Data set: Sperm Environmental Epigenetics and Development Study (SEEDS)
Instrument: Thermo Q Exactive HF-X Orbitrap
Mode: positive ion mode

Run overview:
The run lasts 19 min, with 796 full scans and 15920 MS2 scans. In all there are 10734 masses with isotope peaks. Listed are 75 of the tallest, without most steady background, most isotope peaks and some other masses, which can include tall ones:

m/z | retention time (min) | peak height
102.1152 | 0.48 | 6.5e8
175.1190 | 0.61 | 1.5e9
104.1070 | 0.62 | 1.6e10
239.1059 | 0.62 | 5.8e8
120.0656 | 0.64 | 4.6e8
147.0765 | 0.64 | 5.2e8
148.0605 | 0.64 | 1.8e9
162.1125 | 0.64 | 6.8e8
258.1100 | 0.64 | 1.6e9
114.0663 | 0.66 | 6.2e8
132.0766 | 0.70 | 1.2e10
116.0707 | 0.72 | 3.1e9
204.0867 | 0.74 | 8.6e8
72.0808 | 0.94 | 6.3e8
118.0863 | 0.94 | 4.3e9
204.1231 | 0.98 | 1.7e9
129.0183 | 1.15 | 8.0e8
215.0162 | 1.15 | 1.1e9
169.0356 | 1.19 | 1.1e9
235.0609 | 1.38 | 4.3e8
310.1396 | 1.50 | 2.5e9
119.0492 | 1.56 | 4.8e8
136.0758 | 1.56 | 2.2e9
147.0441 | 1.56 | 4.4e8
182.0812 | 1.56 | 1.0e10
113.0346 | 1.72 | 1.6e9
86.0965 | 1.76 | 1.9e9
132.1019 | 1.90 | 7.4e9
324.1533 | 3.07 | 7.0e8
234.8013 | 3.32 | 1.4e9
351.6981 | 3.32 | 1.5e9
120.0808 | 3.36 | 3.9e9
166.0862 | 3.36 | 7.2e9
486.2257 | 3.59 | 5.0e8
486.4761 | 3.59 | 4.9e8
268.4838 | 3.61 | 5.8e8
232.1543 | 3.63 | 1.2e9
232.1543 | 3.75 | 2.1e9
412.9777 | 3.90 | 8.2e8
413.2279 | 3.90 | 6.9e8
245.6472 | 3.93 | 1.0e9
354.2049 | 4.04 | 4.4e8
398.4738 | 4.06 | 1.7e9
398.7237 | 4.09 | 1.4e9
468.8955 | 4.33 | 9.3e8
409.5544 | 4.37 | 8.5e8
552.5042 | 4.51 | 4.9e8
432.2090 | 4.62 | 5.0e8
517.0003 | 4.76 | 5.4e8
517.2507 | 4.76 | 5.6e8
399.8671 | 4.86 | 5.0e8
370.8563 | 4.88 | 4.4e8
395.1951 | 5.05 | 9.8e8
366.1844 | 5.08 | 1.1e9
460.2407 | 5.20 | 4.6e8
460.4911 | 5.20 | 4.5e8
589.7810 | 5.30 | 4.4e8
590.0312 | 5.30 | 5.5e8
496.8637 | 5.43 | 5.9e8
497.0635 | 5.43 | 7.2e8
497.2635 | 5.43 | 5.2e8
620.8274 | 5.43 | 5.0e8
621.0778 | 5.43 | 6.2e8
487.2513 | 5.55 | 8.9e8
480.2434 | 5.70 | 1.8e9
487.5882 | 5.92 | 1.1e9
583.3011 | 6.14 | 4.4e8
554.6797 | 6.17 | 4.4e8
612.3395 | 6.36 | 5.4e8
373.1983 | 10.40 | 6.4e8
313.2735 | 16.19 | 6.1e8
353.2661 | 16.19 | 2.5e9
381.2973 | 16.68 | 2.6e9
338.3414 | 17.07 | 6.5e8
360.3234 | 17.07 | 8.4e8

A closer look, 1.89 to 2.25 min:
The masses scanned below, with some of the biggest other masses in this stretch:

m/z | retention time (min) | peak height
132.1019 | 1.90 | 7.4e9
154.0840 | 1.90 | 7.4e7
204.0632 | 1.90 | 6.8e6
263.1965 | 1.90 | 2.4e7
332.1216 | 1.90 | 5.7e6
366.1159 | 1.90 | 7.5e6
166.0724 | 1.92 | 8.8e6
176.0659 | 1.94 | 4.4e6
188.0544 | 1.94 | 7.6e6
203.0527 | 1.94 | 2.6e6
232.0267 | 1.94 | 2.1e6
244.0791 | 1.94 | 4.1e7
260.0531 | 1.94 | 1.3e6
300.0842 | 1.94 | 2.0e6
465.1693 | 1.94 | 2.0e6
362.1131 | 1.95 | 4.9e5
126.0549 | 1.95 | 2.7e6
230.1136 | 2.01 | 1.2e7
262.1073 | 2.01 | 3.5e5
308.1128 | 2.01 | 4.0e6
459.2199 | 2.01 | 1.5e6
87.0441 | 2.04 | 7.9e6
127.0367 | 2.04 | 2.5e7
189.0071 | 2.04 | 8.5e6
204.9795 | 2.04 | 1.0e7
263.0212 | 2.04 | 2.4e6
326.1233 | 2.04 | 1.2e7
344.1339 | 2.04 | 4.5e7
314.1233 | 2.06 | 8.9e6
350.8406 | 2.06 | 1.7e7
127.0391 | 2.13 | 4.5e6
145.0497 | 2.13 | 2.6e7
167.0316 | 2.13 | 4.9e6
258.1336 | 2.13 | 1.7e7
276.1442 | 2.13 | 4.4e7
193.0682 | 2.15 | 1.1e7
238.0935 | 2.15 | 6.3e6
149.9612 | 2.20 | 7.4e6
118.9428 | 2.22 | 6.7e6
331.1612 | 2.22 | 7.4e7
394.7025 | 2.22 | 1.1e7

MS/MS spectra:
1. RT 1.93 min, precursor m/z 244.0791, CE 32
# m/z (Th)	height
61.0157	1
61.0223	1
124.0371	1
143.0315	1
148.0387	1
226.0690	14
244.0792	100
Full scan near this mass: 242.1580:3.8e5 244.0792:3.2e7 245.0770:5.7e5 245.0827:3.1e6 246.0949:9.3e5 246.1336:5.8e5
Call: Ion formula C8H15NNaO6+; adduct and structure open. (p = 0.98).
Peak formulas, by exact mass: 124.0371 = C4H7NNaO2+; 143.0315 = C4H8NaO4+; 148.0387 = C8H6NO2+; 226.0690 = C8H13NNaO5+ loss of H2O; 244.0792 = precursor

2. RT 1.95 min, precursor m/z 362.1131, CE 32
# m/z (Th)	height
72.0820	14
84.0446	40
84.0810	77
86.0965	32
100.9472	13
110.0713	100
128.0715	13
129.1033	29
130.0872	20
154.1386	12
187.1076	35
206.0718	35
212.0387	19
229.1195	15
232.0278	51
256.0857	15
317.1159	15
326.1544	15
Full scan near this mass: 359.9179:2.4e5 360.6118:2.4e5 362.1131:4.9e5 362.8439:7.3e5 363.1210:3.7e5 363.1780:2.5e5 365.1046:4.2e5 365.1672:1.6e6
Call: Fragments with one fitting formula: 110.0713 C5H8N3+, 86.0965 C5H12N+, 84.0810 C5H10N+, 84.0446 C4H6NO+. Often a marker: 110.0713 (histidine immonium), 86.0965 (leucine or isoleucine immonium), 84.0810 (lysine or pipecolate immonium); isomers are possible. Candidate ion formulas, none certain: C20H16N3O4+, score 0.22. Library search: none. The spectrum may be mixed.

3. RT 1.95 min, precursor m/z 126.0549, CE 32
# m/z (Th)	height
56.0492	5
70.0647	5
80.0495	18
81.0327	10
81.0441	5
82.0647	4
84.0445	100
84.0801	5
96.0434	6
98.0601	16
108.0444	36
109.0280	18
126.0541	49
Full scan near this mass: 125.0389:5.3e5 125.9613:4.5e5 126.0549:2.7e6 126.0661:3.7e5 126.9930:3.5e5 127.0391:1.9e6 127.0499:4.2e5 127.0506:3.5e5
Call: Ion formula C6H8NO2+; adduct and structure open. Possibly formed in the source. (p = 1.00).
Peak formulas, by exact mass: 56.0492 = C3H6N+ loss of C3H2O2; 70.0647 = C4H8N+ loss of C2O2; 80.0495 = C5H6N+ loss of CH2O2; 81.0327 = C5H5O+ loss of CH3NO; 82.0647 = C5H8N+ loss of CO2; 84.0445 = C4H6NO+ loss of C2H2O; 98.0601 = C5H8NO+ loss of CO; 108.0444 = C6H6NO+ loss of H2O; 109.0280 = C6H5O2+ loss of NH3; 126.0541 = precursor

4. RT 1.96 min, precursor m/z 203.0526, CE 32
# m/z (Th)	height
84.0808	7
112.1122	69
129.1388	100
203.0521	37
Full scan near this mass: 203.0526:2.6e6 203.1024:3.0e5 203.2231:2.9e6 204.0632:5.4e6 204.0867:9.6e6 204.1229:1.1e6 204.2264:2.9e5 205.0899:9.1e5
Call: Formula: undetermined. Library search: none. The spectrum may be mixed.

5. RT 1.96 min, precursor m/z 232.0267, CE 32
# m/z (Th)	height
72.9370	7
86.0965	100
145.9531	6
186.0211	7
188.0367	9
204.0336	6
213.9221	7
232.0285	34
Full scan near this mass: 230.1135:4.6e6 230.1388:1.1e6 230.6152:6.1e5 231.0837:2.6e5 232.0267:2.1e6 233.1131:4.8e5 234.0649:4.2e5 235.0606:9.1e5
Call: Reads as inorganic or metal-containing ion. (p = 0.80)

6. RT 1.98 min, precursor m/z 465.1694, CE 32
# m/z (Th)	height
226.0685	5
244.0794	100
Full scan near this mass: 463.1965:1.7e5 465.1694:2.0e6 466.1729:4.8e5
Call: Comes out with scan 1, and together they fit one molecule, C8H15NO6, as [M+Na]+ there and [2M+Na]+ here. [2M+Na]+ of C8H15NO6; best candidate, uncertain: N-Acetyl-D-Mannosamine, CC(=O)NC(C=O)C(O)C(O)C(O)CO. Another ion of the same compound would help confirm this. (p = 0.64).
Peak formulas, by exact mass: 226.0685 = C8H13NNaO5+; 244.0794 = C8H15NNaO6+

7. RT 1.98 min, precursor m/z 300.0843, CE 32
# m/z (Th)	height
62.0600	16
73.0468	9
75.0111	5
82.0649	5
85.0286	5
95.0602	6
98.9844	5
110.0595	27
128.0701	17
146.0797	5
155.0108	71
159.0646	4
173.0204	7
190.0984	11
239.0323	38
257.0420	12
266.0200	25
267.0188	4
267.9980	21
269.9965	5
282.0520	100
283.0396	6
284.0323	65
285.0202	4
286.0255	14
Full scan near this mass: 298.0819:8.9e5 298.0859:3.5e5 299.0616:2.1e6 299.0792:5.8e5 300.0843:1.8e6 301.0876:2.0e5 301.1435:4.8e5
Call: Tentative composition C11H19KNO6+. Another ion of the same compound would help confirm this.

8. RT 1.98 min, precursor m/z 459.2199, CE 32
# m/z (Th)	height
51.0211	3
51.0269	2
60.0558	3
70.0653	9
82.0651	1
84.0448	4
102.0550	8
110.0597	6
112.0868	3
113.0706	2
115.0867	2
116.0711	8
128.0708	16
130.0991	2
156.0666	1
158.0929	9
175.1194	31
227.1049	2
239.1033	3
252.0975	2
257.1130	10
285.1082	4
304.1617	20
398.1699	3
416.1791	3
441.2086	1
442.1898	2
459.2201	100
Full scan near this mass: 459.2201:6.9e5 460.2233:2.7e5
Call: C18H31N6O8+; most likely C18H30N6O8 as [M+H]+. No structure assigned. (p = 0.88).
Peak formulas, by exact mass: 70.0653 = C4H8N+; 82.0651 = C5H8N+; 84.0448 = C4H6NO+; 102.0550 = C4H8NO2+; 110.0597 = C6H8NO+; 112.0868 = C5H10N3+; 113.0706 = C5H9N2O+; 115.0867 = C5H11N2O+; 116.0711 = C5H10NO2+; 128.0708 = C6H10NO2+; 156.0666 = C7H10NO3+; 158.0929 = C6H12N3O2+; 175.1194 = C6H15N4O2+; 227.1049 = C11H11N6+; 252.0975 = C11H14N3O4+; 257.1130 = C11H17N2O5+; 285.1082 = C12H17N2O6+; 304.1617 = C11H22N5O5+; 416.1791 = C16H26N5O8+ loss of C2H5N; 441.2086 = C18H29N6O7+ loss of H2O; 459.2201 = precursor

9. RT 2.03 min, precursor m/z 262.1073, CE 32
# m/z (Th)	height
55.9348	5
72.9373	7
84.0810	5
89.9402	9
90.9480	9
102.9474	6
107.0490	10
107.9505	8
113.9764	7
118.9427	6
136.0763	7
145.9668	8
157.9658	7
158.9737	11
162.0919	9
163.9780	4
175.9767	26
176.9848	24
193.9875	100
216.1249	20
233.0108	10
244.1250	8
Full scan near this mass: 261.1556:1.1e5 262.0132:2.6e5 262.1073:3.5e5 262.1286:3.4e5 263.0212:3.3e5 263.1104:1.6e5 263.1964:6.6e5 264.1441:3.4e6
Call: Fragments with one fitting formula: 136.0763 C8H10NO+, 107.0490 C7H7O+, 84.0810 C5H10N+. Formula: undetermined. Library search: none. The spectrum may be mixed.

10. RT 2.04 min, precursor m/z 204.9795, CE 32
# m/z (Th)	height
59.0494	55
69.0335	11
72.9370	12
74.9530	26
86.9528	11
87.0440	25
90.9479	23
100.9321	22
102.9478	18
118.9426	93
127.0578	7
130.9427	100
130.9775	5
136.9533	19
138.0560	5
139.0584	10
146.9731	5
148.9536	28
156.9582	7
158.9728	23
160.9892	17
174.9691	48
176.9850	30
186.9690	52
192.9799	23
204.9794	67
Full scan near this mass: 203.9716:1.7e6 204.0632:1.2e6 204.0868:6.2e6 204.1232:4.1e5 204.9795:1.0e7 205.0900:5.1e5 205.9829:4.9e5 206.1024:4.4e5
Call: Reads as inorganic or metal-containing ion. (p = 0.80)

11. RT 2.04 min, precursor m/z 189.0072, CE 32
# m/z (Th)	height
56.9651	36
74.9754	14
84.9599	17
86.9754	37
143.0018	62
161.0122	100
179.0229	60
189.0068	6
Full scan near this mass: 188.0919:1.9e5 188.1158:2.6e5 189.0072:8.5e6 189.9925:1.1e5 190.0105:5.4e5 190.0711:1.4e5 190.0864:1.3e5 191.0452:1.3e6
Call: Likely calcium adduct ion: CaC5H9O5+. (p = 0.87)

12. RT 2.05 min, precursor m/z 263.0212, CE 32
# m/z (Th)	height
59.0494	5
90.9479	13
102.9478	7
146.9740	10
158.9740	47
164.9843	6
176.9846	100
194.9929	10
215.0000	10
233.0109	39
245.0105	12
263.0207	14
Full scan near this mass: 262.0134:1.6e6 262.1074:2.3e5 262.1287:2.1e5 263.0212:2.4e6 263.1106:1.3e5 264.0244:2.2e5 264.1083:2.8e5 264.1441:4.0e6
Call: Likely iron adduct ion: FeC9H14NO3Na+. (p = 0.81)

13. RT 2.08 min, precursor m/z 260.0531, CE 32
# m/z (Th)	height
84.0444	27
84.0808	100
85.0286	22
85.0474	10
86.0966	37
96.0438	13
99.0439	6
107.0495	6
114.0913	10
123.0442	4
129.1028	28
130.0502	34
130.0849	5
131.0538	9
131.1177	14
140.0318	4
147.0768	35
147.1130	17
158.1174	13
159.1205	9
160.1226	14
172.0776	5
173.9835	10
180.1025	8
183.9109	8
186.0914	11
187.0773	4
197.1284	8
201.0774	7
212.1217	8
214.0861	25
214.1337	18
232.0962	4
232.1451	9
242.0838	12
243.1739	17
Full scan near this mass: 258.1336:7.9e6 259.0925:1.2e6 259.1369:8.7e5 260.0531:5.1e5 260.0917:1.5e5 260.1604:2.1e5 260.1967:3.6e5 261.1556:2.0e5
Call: Appears at about the same time as scan 6, and together they fit one molecule, C8H15NO6, as [2M+Na]+ there and [M+K]+ here. The ion is then C8H15KNO6+.
Peak formulas, by exact mass: 84.0444 = C4H6NO+; 84.0808 = C5H10N+; 85.0286 = C4H5O2+; 86.0966 = C5H12N+; 96.0438 = C5H6NO+; 99.0439 = C5H7O2+; 107.0495 = C7H7O+; 114.0913 = C6H12NO+; 123.0442 = C7H7O2+; 130.0502 = C5H8NO3+

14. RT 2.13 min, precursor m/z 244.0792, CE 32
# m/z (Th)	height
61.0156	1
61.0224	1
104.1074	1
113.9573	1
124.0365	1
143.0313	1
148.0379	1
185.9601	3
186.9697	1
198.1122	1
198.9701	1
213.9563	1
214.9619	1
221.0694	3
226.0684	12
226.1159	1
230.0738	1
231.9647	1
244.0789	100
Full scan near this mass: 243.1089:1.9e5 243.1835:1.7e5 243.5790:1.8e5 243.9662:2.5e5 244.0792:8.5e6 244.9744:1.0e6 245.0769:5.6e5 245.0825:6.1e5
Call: Comes out with scan 6, and together they fit one molecule, C8H15NO6, as [2M+Na]+ there and [M+Na]+ here. The ion is then C8H15NNaO6+.
Peak formulas, by exact mass: 104.1074 = C5H14NO+; 124.0365 = C4H7NNaO2+; 143.0313 = C4H8NaO4+; 226.0684 = C8H13NNaO5+ loss of H2O; 244.0789 = precursor

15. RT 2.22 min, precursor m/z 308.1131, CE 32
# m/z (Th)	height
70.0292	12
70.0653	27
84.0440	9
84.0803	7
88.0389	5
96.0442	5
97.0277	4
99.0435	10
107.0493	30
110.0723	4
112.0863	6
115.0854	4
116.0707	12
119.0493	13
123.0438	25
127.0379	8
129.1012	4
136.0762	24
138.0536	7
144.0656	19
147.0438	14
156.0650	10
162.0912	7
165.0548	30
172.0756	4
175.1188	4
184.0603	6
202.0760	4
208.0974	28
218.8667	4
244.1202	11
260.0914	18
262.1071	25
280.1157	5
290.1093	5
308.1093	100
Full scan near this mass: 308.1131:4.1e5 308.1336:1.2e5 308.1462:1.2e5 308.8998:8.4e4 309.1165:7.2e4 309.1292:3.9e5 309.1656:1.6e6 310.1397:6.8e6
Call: Losses from the precursor: CH2O2 to 262.1071. Candidate ion formulas, none certain: C15H18NO6+, score 0.88. Top candidate: [M+H]+ of C15H17NO6. If C15H18NO6+: fragments: 262.1071 C14H16NO4+, 260.0914 C14H14NO4+, 208.0974 C11H14NO3+, 184.0603 C8H10NO4+, 172.0756 C11H10NO+, 165.0548 C9H9O3+, 162.0912 C10H12NO+, 156.0650 C7H10NO3+, 147.0438 C9H7O2+, 144.0656 C6H10NO3+, 136.0762 C8H10NO+, 123.0438 C7H7O2+, 119.0493 C8H7O+, 116.0707 C5H10NO2+, 107.0493 C7H7O+, 99.0435 C5H7O2+, 97.0277 C5H5O2+, 96.0442 C5H6NO+, 88.0389 C3H6NO2+, 84.0803 C5H10N+, 84.0440 C4H6NO+, 70.0653 C4H8N+, 70.0292 C3H4NO+. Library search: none.

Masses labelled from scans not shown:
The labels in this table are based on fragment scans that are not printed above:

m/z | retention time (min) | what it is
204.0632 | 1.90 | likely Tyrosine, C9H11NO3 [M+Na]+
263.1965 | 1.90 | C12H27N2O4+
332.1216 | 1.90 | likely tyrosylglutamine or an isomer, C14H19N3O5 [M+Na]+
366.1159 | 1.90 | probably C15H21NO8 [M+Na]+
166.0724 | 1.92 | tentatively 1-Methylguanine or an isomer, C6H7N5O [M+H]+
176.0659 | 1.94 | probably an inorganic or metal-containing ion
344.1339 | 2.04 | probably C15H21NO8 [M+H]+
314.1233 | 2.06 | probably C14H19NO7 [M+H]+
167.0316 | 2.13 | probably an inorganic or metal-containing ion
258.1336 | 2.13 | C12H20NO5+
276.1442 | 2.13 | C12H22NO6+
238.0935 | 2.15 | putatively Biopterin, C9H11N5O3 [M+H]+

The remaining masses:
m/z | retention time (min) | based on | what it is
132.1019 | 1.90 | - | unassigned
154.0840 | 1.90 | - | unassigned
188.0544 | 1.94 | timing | probably [M+Na]+ of the molecule that gives 166.0724 (tentatively 1-Methylguanine or an isomer)
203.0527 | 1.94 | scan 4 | unassigned
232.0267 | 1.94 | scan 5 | probably an inorganic or metal-containing ion
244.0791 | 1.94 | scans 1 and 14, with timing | probably [M+Na]+ of the molecule that gives 465.1693 (tentatively N-Acetyl-D-Mannosamine)
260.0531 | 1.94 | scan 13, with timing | probably [M+K]+ of the molecule that gives 465.1693 (tentatively N-Acetyl-D-Mannosamine)
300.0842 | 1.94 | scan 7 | tentatively C11H19KNO6+
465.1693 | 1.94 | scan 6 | tentatively N-Acetyl-D-Mannosamine, C8H15NO6 [2M+Na]+
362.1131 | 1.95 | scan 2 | unassigned
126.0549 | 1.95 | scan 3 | C6H8NO2+
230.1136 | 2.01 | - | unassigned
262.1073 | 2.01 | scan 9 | unassigned
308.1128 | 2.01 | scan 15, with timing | probably [M+H-2H2O]+ of the molecule that gives 344.1339 (C15H21NO8)
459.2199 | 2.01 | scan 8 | probably C18H30N6O8 [M+H]+
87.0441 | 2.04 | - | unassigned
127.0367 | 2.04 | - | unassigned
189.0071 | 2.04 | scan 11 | probably a calcium adduct ion
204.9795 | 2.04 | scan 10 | probably an inorganic or metal-containing ion
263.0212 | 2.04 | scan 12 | probably an iron adduct ion
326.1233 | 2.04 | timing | probably [M+H-H2O]+ of the molecule that gives 344.1339 (C15H21NO8)
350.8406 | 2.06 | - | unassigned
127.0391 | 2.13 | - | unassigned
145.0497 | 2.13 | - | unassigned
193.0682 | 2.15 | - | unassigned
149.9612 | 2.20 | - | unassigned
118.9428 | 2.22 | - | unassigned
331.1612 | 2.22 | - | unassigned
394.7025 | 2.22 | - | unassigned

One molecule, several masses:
- At 1.92 min, 2 masses probably come from one molecule, tentatively 1-Methylguanine or an isomer (C6H7N5O): 166.0724 [M+H]+ and 188.0544 [M+Na]+.
- At 1.94 min, 3 masses probably come from one molecule, tentatively N-Acetyl-D-Mannosamine (C8H15NO6): 465.1693 [2M+Na]+, 244.0791 [M+Na]+ and 260.0531 [M+K]+.
- At 2.04 min, 3 masses probably come from one molecule, C15H21NO8: 344.1339 [M+H]+, 326.1233 [M+H-H2O]+ and 308.1128 [M+H-2H2O]+.